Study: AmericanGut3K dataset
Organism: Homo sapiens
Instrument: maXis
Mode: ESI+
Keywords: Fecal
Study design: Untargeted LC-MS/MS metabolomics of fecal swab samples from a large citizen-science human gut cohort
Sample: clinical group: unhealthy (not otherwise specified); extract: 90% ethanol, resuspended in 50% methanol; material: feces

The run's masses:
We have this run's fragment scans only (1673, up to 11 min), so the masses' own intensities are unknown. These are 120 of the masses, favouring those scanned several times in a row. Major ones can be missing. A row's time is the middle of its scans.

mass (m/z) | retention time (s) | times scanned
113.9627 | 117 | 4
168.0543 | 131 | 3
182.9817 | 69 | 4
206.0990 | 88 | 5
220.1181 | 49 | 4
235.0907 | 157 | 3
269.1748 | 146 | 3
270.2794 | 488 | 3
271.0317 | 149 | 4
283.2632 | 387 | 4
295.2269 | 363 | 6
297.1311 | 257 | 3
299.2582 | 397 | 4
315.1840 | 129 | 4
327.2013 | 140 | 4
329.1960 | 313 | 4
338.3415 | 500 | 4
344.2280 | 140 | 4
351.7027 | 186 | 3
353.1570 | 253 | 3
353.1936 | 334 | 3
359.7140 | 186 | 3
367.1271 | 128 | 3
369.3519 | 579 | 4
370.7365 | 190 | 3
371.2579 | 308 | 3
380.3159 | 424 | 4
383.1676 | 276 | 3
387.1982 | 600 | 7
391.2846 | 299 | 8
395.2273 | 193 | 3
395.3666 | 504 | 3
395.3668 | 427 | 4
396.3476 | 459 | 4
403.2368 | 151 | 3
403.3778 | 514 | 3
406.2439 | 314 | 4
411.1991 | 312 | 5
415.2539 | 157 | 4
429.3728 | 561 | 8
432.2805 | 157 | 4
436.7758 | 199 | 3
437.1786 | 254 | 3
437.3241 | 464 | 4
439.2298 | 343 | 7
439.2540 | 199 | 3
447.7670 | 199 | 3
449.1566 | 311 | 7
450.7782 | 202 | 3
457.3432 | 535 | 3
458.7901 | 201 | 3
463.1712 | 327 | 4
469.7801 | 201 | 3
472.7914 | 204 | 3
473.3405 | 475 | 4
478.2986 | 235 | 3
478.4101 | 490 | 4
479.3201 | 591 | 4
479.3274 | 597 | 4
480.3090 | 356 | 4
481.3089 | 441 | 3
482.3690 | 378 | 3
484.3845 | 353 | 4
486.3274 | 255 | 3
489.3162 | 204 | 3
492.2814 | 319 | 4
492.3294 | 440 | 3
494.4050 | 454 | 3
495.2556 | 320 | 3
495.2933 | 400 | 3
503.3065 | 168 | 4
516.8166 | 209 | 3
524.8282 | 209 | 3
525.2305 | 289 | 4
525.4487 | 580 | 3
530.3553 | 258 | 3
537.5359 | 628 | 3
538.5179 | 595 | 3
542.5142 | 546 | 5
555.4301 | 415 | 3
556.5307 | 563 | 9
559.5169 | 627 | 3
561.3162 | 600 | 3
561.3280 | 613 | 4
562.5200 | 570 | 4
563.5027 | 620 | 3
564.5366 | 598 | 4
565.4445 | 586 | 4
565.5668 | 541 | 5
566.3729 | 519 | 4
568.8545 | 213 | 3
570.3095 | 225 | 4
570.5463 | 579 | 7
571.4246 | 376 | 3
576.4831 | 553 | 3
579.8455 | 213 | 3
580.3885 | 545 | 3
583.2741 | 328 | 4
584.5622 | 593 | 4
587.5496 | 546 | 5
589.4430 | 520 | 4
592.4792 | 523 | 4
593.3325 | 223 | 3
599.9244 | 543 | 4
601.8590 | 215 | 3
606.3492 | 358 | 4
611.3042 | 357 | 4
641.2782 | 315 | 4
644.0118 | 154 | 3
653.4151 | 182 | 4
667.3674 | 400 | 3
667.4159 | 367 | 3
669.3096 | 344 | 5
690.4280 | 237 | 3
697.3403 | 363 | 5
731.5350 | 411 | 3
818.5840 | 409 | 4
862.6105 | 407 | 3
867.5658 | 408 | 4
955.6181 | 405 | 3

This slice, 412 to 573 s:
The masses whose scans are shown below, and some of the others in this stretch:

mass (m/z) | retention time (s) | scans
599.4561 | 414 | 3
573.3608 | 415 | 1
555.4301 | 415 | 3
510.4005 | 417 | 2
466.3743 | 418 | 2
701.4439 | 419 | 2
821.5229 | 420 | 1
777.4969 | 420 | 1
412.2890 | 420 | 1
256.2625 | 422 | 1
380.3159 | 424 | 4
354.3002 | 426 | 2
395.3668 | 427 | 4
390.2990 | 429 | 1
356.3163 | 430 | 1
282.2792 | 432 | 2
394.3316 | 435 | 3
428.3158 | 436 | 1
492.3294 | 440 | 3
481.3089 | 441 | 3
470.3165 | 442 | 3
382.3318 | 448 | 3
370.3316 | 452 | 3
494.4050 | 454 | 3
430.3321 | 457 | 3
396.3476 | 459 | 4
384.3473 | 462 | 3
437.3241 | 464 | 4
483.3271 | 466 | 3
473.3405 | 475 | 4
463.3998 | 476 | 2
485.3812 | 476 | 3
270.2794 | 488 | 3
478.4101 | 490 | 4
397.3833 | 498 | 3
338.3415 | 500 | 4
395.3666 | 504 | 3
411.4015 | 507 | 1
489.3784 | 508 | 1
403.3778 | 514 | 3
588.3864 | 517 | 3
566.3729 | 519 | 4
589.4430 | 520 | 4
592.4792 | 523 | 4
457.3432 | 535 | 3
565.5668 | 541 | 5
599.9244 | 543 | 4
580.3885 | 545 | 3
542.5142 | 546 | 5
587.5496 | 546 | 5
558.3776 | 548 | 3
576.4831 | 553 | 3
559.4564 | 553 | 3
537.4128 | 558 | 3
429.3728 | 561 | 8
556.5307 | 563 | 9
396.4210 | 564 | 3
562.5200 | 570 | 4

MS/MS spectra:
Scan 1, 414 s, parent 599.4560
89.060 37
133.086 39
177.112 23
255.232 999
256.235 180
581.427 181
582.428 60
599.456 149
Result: Best ion formula, uncertain: C31H65O10+. The selected precursor is its M+2 isotope peak.

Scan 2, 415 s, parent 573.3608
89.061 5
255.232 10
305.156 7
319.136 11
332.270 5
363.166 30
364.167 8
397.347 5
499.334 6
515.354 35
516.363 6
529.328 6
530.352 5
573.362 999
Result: C28H54NaO10+; most likely C28H54O10 as [M+Na]+. No structure assigned.

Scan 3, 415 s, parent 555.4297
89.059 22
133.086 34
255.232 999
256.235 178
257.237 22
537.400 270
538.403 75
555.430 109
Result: Formula candidates: C30H59N4O3S+ 0.28. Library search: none.

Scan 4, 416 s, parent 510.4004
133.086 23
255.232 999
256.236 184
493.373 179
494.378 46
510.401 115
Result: Precursor loses NH3 to 493.373. Composition C26H56NO8+; not identified further.

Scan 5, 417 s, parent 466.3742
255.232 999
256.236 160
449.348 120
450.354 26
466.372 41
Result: Tentatively CCCCCCCCCCCCCC(=O)OCCOCCOCCOCCOCCO or a related isomer (C24H48O7, [M+NH4]+).

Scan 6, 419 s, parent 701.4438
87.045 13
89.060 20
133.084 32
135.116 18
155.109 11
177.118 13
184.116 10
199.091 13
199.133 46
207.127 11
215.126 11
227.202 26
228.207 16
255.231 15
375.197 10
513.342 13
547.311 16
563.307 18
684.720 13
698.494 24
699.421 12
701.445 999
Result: Composition C35H66NaO12+; not identified further. This ion alone may not settle the call.

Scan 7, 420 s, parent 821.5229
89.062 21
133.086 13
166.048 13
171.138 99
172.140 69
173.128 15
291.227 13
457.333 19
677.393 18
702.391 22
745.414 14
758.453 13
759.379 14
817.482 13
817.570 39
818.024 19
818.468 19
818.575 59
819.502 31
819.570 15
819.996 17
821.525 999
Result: Best ion formula, uncertain: C40H78NaO15+. This scan alone may not settle the call.

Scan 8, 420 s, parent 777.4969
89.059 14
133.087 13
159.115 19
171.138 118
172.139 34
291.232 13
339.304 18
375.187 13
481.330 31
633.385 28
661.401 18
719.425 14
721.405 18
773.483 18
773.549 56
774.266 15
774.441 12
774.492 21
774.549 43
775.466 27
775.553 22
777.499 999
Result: Best ion formula, uncertain: C38H74NaO14+. This scan alone may not settle the call.

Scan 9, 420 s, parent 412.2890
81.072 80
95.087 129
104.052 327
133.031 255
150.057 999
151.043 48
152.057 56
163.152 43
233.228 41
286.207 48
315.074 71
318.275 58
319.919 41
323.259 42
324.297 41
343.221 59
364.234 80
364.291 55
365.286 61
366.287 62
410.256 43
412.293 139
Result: Likely the lipid FA 18:2 amide of methionine (C23H41NO3S, [M+H]+).

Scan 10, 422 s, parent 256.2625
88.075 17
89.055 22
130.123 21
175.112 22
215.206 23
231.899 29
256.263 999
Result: Best ion formula, uncertain: C16H34NO+. This scan alone may not settle the call.

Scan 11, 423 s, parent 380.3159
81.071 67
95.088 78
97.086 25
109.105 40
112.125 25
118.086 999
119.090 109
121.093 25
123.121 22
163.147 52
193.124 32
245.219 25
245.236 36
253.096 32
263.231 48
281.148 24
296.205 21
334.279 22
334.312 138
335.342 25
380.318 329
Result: A weak lead: FA 18:2 amide of valine, C23H41NO3, [M+H]+. This scan alone may not settle the call.

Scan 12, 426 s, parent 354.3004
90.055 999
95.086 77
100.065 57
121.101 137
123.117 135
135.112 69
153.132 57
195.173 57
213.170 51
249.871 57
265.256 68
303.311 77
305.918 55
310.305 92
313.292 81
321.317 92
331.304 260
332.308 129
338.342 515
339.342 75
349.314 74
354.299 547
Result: Fragments: 195.173 C13H23O+, 123.117 C9H15+, 121.101 C9H13+, 95.086 C7H11+, 90.055 C3H8NO2+. A weak lead: FA 18:1 amide of alanine, C21H39NO3, [M+H]+.

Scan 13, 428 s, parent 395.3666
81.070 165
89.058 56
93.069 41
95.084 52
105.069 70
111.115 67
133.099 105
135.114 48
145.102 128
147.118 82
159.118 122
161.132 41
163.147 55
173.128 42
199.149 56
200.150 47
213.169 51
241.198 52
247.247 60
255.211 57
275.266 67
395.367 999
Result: Best ion formula, uncertain: C29H47+. This scan alone may not settle the call.

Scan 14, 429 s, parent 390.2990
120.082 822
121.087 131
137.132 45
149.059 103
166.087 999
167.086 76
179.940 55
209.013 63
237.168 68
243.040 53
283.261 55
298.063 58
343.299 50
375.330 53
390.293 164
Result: Best ion formula, uncertain: C24H40NO3+. This scan alone may not settle the call.

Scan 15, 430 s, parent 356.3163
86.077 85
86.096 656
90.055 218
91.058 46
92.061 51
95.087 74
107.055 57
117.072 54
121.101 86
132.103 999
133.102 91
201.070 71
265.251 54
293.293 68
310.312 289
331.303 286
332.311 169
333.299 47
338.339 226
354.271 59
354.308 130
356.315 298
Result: Assigned product ions: 265.251 C18H33O+, 121.101 C9H13+, 90.055 C3H8NO2+, 86.096 C5H12N+. C21H42NO3+; most likely C21H41NO3 as [M+H]+. No structure assigned.

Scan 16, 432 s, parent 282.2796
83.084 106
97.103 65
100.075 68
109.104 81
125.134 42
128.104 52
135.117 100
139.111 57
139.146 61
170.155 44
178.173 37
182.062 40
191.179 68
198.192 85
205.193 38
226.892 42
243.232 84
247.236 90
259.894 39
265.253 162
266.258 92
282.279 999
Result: Precursor loses NH3 to 265.253. Peaks explained: 139.111 C9H15O+, 135.117 C10H15+, 100.075 C5H10NO+. Best ion formula, uncertain: C18H36NO+.

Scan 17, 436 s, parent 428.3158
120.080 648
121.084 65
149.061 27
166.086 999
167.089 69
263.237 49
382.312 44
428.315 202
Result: Marker ions: 120.080 phenylalanine immonium. FA 18:2 amide of phenylalanine, C27H41NO3, [M+H]+ (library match).

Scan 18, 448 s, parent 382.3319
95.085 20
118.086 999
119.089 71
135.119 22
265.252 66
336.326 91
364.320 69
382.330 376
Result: Assigned product ions: 364.320 C23H42NO2+, 336.326 C22H42NO+, 265.252 C18H33O+, 118.086 C5H12NO2+. FA 18:1 amide of valine, C23H43NO3, [M+H]+ (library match).

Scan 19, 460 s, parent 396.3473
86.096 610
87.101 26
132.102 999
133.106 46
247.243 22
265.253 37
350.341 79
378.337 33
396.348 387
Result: Assigned ions: 132.102 C6H14NO2+, 86.096 C5H12N+. FA 18:1 amide of leucine, C24H45NO3, [M+H]+ (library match).

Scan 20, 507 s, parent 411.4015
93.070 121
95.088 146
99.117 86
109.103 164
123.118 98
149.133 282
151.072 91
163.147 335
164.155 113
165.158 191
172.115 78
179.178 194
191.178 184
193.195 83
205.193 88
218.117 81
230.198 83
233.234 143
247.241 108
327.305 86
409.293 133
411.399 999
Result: Low-mass fragments fit 99.117 C7H15+, 93.070 C7H9+. No confident formula. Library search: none.

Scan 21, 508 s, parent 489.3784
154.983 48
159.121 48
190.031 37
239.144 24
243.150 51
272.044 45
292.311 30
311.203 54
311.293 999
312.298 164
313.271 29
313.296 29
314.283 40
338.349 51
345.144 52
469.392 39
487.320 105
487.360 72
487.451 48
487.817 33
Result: C27H53O7+; most likely C27H52O7 as [M+H]+. No structure assigned.
Structure candidates for C27H52O7 [M+H]+, most likely first:
  CCCCCCCCCCCCCCCCCC(=O)OCCOCCOCCOCCC(=O)O 23%
  CCCCCCCCCCCCCCCCCC(=O)OCCOCCOCCOCC(=O)OC 4%
  not listed 73%

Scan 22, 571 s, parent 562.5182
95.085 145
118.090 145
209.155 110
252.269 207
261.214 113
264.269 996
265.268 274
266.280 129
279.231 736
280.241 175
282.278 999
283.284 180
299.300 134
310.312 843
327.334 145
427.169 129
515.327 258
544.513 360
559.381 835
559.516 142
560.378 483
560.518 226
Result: Level 3: Cer 18:1;O2/18:2 | C36H67NO3 | [M+H]+.

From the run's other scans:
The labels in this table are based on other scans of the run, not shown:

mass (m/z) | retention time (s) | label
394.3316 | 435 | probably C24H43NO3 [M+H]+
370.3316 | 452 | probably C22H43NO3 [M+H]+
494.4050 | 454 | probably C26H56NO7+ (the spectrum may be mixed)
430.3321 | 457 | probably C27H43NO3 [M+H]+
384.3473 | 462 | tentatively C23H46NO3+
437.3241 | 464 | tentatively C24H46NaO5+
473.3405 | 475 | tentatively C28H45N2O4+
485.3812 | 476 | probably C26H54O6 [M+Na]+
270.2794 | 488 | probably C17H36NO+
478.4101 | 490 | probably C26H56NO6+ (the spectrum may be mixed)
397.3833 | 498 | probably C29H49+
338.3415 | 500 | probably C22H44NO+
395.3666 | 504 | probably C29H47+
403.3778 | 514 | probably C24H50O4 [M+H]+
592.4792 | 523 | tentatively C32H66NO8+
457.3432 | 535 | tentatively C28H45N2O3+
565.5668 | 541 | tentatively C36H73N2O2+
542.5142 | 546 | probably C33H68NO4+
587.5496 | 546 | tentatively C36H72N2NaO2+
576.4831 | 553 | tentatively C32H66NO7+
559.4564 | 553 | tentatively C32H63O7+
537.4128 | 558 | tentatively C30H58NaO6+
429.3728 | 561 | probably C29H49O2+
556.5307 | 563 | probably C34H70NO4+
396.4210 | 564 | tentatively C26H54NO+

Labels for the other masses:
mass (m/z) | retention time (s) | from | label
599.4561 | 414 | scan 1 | perhaps an isotope peak of C31H65O10+
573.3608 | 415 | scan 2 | probably C28H54O10 [M+Na]+
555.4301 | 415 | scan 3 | not assigned
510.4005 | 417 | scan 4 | probably C26H56NO8+
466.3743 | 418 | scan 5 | tentatively CCCCCCCCCCCCCC(=O)OCCOCCOCCOCCOCCO or an isomer, C24H48O7 [M+NH4]+, usually a lab contaminant
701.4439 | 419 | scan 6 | probably C35H66NaO12+
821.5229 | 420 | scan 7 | tentatively C40H78NaO15+
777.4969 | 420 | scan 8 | tentatively C38H74NaO14+
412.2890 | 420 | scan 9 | likely FA 18:2 amide of methionine, C23H41NO3S [M+H]+
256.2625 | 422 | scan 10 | tentatively C16H34NO+
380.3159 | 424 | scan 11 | tentatively FA 18:2 amide of valine, C23H41NO3 [M+H]+
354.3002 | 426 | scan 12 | tentatively FA 18:1 amide of alanine, C21H39NO3 [M+H]+
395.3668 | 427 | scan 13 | tentatively C29H47+
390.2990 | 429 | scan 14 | tentatively C24H40NO3+
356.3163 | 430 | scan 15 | probably C21H41NO3 [M+H]+
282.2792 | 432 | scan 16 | tentatively C18H36NO+
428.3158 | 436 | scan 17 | putatively FA 18:2 amide of phenylalanine, C27H41NO3 [M+H]+
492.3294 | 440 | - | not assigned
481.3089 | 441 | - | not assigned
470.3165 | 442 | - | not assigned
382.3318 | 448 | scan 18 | putatively FA 18:1 amide of valine, C23H43NO3 [M+H]+
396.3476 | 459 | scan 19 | putatively FA 18:1 amide of leucine, C24H45NO3 [M+H]+
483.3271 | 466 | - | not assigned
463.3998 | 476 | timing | probably [M+H]+ of the molecule that gives 485.3812 (C26H54O6)
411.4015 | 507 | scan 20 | not assigned
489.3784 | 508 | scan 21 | probably C27H52O7 [M+H]+
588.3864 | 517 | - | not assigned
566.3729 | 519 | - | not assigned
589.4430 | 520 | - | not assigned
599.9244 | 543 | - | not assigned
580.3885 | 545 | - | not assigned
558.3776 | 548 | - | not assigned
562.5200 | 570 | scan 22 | Cer 18:1;O2/18:2, C36H67NO3 [M+H]+

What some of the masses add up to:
- At 476 s, 2 masses probably come from one molecule, C26H54O6: 485.3812 [M+Na]+ and 463.3998 [M+H]+.